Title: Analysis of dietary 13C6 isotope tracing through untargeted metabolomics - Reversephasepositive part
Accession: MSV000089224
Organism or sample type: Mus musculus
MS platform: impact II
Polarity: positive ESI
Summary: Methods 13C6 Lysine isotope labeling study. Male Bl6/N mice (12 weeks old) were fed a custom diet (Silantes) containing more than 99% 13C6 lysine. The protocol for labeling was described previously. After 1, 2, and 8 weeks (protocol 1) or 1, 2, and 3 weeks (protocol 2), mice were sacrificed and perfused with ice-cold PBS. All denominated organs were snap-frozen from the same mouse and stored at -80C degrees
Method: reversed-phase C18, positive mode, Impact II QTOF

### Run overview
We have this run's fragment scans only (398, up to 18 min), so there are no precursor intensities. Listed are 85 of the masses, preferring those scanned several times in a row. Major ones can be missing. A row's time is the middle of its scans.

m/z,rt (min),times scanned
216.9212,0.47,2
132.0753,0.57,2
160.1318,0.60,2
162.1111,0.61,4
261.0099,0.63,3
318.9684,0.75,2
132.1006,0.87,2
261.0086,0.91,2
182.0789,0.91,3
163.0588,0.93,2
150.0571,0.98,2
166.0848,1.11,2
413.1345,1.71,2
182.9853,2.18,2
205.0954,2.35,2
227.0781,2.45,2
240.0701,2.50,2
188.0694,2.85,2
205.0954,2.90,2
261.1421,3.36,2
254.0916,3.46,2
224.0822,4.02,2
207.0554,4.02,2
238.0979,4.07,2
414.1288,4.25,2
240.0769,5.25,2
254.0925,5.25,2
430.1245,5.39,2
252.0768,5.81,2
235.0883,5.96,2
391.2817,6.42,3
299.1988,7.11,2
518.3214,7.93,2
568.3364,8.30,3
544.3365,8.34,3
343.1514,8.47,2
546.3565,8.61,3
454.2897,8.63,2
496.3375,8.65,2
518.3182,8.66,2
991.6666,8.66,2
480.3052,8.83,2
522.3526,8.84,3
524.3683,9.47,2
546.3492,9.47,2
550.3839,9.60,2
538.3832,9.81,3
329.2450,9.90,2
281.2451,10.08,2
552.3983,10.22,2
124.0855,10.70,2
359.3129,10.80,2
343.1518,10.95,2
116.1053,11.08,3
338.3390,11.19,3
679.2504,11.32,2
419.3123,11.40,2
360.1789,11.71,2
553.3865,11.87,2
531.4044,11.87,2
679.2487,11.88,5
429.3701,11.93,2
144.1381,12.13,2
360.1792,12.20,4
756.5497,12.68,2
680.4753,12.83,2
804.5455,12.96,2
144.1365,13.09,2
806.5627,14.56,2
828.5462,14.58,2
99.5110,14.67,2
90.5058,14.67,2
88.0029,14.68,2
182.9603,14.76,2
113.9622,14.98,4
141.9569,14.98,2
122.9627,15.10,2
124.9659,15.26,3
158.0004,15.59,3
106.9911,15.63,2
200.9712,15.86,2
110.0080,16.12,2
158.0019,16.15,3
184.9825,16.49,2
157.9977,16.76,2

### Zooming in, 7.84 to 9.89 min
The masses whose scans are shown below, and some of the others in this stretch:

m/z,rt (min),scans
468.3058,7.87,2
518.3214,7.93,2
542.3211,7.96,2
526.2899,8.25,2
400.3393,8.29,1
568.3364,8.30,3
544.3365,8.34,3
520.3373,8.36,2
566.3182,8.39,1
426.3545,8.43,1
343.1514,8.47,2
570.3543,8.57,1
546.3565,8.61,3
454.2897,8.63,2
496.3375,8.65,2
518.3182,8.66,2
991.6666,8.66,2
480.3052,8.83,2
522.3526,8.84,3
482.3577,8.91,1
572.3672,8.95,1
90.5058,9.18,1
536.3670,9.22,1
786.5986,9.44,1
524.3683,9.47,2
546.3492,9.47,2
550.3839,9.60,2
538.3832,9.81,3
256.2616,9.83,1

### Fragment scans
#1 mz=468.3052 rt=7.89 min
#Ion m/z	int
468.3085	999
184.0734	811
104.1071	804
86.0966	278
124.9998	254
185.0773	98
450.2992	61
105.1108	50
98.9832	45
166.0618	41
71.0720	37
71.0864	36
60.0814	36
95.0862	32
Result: Level 3: LPC 14:0 | C22H46NO7P | [M+H]+.
Fragment ions:
  468.3085 = C22H47NO7P+ (precursor)
  450.2992 = C22H45NO6P+ (H2O lost)
  184.0734 = C5H15NO4P+
  166.0618 = C5H13NO3P+
  124.9998 = C2H6O4P+
  104.1071 = C5H14NO+
  98.9832 = H4O4P+
  86.0966 = C5H12N+
  71.0864 = C5H11+
  60.0814 = C3H10N+

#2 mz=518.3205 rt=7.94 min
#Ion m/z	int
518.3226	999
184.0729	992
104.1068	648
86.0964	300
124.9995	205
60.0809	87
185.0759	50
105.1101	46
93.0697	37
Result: Level 3: LPC 18:3 | C26H48NO7P | [M+H]+.
Fragment ions:
  518.3226 = C26H49NO7P+ (precursor)
  184.0729 = C5H15NO4P+
  124.9995 = C2H6O4P+
  104.1068 = C5H14NO+
  86.0964 = C5H12N+
  60.0809 = C3H10N+

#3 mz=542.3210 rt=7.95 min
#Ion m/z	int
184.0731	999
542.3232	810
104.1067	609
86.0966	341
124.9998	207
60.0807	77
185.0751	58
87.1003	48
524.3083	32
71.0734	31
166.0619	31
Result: LPC 20:5, C28H48NO7P, [M+H]+; lysophosphatidylcholine by its class-specific fragments.
Fragment ions:
  542.3232 = C28H49NO7P+ (precursor)
  184.0731 = C5H15NO4P+
  124.9998 = C2H6O4P+
  104.1067 = C5H14NO+
  86.0966 = C5H12N+
  60.0807 = C3H10N+

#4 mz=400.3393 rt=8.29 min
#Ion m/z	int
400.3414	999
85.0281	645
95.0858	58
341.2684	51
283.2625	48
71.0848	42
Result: Composition C23H46NO4+; not identified further. (p = 1.00). Likely class: Fatty Acyls.
Fragment ions:
  400.3414 = C23H46NO4+ (precursor)
  341.2684 = C20H37O4+ (C3H9N lost)
  283.2625 = C18H35O2+
  95.0858 = C7H11+
  85.0281 = C4H5O2+
  71.0848 = C5H11+

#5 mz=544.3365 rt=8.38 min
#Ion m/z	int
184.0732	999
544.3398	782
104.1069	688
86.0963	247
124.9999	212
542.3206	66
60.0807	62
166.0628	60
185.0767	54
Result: Tentatively the lipid LPC 20:4 (C28H50NO7P, [M+H]+). (p = 0.62).
Fragment ions:
  544.3398 = C28H51NO7P+ (precursor)
  184.0732 = C5H15NO4P+
  166.0628 = C5H13NO3P+
  124.9999 = C2H6O4P+
  104.1069 = C5H14NO+
  86.0963 = C5H12N+
  60.0807 = C3H10N+

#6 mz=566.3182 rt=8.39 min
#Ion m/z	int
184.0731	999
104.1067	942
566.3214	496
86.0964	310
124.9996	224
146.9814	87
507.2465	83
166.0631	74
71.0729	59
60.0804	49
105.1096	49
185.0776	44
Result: Comes out with scan 5, and together they fit one molecule, C28H50NO7P, as [M+H]+ there and [M+Na]+ here. So this ion is probably C28H50NNaO7P+.
Fragment ions:
  566.3214 = C28H50NNaO7P+ (precursor)
  507.2465 = C25H41NaO7P+ (C3H9N lost)
  146.9814 = C2H5NaO4P+
  104.1067 = C5H14NO+
  86.0964 = C5H12N+
  60.0804 = C3H10N+

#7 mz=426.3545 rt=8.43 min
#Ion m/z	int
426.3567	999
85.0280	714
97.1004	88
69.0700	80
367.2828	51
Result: Composition C25H48NO4+; not identified further. (p = 1.00). Likely class: Fatty Acyls.
Fragment ions:
  426.3567 = C25H48NO4+ (precursor)
  367.2828 = C22H39O4+ (C3H9N lost)
  97.1004 = C7H13+
  85.0280 = C4H5O2+
  69.0700 = C5H9+

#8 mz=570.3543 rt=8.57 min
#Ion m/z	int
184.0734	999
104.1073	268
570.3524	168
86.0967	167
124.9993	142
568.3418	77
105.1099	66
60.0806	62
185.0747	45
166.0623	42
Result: LPC 22:5, C30H52NO7P, [M+H]+; lysophosphatidylcholine by its class-specific fragments.
Fragment ions:
  570.3524 = C30H53NO7P+ (precursor)
  184.0734 = C5H15NO4P+
  166.0623 = C5H13NO3P+
  124.9993 = C2H6O4P+
  104.1073 = C5H14NO+
  86.0967 = C5H12N+
  60.0806 = C3H10N+

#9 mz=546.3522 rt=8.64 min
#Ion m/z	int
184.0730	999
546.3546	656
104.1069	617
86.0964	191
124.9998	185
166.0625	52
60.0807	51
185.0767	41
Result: [M+H]+ of LPC 20:3, C28H52NO7P (rule-based lipid annotation).
Fragment ions:
  546.3546 = C28H53NO7P+ (precursor)
  184.0730 = C5H15NO4P+
  166.0625 = C5H13NO3P+
  124.9998 = C2H6O4P+
  104.1069 = C5H14NO+
  86.0964 = C5H12N+
  60.0807 = C3H10N+

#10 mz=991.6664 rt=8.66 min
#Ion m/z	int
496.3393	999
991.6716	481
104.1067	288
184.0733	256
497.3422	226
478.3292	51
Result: Composition C48H101N2O14P2+; not identified further. (p = 0.98). Likely class: Glycerophospholipids.
Fragment ions:
  991.6716 = C48H101N2O14P2+ (precursor)
  184.0733 = C5H15NO4P+
  104.1067 = C5H14NO+

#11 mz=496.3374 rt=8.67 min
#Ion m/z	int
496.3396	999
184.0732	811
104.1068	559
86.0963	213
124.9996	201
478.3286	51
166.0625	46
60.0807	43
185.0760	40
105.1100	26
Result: Level 3: LPC 16:0 | C24H50NO7P | [M+H]+.
Fragment ions:
  496.3396 = C24H51NO7P+ (precursor)
  478.3286 = C24H49NO6P+ (H2O lost)
  184.0732 = C5H15NO4P+
  166.0625 = C5H13NO3P+
  124.9996 = C2H6O4P+
  104.1068 = C5H14NO+
  86.0963 = C5H12N+
  60.0807 = C3H10N+

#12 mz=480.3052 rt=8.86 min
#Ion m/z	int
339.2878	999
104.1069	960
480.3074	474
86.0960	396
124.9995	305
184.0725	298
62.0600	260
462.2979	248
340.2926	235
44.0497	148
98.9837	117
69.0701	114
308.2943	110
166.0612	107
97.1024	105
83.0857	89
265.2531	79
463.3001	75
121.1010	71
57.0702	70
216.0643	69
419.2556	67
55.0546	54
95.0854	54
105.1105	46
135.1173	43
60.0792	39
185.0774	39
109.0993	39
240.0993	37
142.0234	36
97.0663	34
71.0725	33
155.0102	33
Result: Composition C23H47NO7P+; not identified further. (p = 1.00). Likely class: Glycerophospholipids.
Fragment ions:
  480.3074 = C23H47NO7P+ (precursor)
  462.2979 = C23H45NO6P+ (H2O lost)
  419.2556 = C21H40O6P+ (C2H7NO lost)
  339.2878 = C21H39O3+
  308.2943 = C20H38NO+
  265.2531 = C18H33O+
  184.0725 = C5H15NO4P+
  135.1173 = C10H15+
  124.9995 = C2H6O4P+
  121.1010 = C9H13+
  104.1069 = C5H14NO+
  98.9837 = H4O4P+
  95.0854 = C7H11+
  86.0960 = C5H12N+
  83.0857 = C6H11+
  69.0701 = C5H9+
  62.0600 = C2H8NO+
  57.0702 = C4H9+
  55.0546 = C4H7+
  44.0497 = C2H6N+

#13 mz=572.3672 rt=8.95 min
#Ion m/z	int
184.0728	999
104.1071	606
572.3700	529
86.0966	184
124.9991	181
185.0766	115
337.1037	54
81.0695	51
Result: LPC 22:4, C30H54NO7P, [M+H]+; lysophosphatidylcholine by its class-specific fragments.
Fragment ions:
  572.3700 = C30H55NO7P+ (precursor)
  184.0728 = C5H15NO4P+
  124.9991 = C2H6O4P+
  104.1071 = C5H14NO+
  86.0966 = C5H12N+
  81.0695 = C6H9+

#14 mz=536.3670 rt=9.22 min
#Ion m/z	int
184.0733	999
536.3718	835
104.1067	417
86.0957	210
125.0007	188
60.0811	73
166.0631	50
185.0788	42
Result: LPC 19:1, C27H54NO7P, [M+H]+; lysophosphatidylcholine by its class-specific fragments.
Fragment ions:
  536.3718 = C27H55NO7P+ (precursor)
  184.0733 = C5H15NO4P+
  166.0631 = C5H13NO3P+
  104.1067 = C5H14NO+
  86.0957 = C5H12N+
  60.0811 = C3H10N+

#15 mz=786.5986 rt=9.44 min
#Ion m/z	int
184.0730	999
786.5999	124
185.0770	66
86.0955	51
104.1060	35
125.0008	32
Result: phosphatidylcholine; PC 36:2; C44H84NO8P; [M+H]+. Only the total of carbons and double bonds is known.
Fragment ions:
  786.5999 = C44H85NO8P+ (precursor)
  184.0730 = C5H15NO4P+
  86.0955 = C5H12N+

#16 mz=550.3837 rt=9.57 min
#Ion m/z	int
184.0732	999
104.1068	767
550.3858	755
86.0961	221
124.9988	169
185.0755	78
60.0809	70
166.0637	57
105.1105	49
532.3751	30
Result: Level 3: LPC 20:1 | C28H56NO7P | [M+H]+.
Fragment ions:
  550.3858 = C28H57NO7P+ (precursor)
  184.0732 = C5H15NO4P+
  124.9988 = C2H6O4P+
  104.1068 = C5H14NO+
  86.0961 = C5H12N+
  60.0809 = C3H10N+

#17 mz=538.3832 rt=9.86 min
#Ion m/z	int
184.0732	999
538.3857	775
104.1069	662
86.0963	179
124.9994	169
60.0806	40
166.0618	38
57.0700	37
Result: lysophosphatidylcholine; LPC 19:0; C27H56NO7P; [M+H]+.
Fragment ions:
  538.3857 = C27H57NO7P+ (precursor)
  184.0732 = C5H15NO4P+
  124.9994 = C2H6O4P+
  104.1069 = C5H14NO+
  86.0963 = C5H12N+
  60.0806 = C3H10N+

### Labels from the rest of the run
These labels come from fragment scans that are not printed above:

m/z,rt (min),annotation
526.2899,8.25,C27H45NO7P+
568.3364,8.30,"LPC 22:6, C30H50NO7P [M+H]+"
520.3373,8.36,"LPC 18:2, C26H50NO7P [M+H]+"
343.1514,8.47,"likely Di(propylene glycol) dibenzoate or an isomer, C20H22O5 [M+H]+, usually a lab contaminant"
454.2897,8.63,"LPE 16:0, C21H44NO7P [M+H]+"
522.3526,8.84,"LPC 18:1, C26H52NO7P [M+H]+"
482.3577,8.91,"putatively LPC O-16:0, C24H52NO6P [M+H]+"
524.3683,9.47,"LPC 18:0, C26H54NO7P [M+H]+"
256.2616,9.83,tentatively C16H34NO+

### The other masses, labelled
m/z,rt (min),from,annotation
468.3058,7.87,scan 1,"LPC 14:0, C22H46NO7P [M+H]+"
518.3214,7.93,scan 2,"LPC 18:3, C26H48NO7P [M+H]+"
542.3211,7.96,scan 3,"LPC 20:5, C28H48NO7P [M+H]+"
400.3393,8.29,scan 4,C23H46NO4+
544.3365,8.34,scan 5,"tentatively LPC 20:4, C28H50NO7P [M+H]+"
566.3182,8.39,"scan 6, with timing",probably [M+Na]+ of the molecule that gives 544.3365 (tentatively LPC 20:4)
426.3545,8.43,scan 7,C25H48NO4+
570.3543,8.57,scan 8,"LPC 22:5, C30H52NO7P [M+H]+"
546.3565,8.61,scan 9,"LPC 20:3, C28H52NO7P [M+H]+"
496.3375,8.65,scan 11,"LPC 16:0, C24H50NO7P [M+H]+"
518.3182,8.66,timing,probably [M+Na]+ of the molecule that gives 496.3375 (LPC 16:0)
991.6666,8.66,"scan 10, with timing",probably [2M+H]+ of the molecule that gives 496.3375 (LPC 16:0)
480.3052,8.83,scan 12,C23H47NO7P+
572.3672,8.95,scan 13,"LPC 22:4, C30H54NO7P [M+H]+"
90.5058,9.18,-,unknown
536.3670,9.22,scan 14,"LPC 19:1, C27H54NO7P [M+H]+"
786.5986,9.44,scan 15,"PC 36:2, C44H84NO8P [M+H]+"
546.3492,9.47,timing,probably [M+Na]+ of the molecule that gives 524.3683 (LPC 18:0)
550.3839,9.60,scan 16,"LPC 20:1, C28H56NO7P [M+H]+"
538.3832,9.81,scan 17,"LPC 19:0, C27H56NO7P [M+H]+"

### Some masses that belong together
- At 8.34 min, 2 masses probably come from one molecule, tentatively LPC 20:4 (C28H50NO7P): 544.3365 [M+H]+ and 566.3182 [M+Na]+.
- At 8.65 min, 3 masses probably come from one molecule, LPC 16:0 (C24H50NO7P): 496.3375 [M+H]+, 518.3182 [M+Na]+ and 991.6666 [2M+H]+.
- At 9.47 min, 2 masses probably come from one molecule, LPC 18:0 (C26H54NO7P): 524.3683 [M+H]+ and 546.3492 [M+Na]+.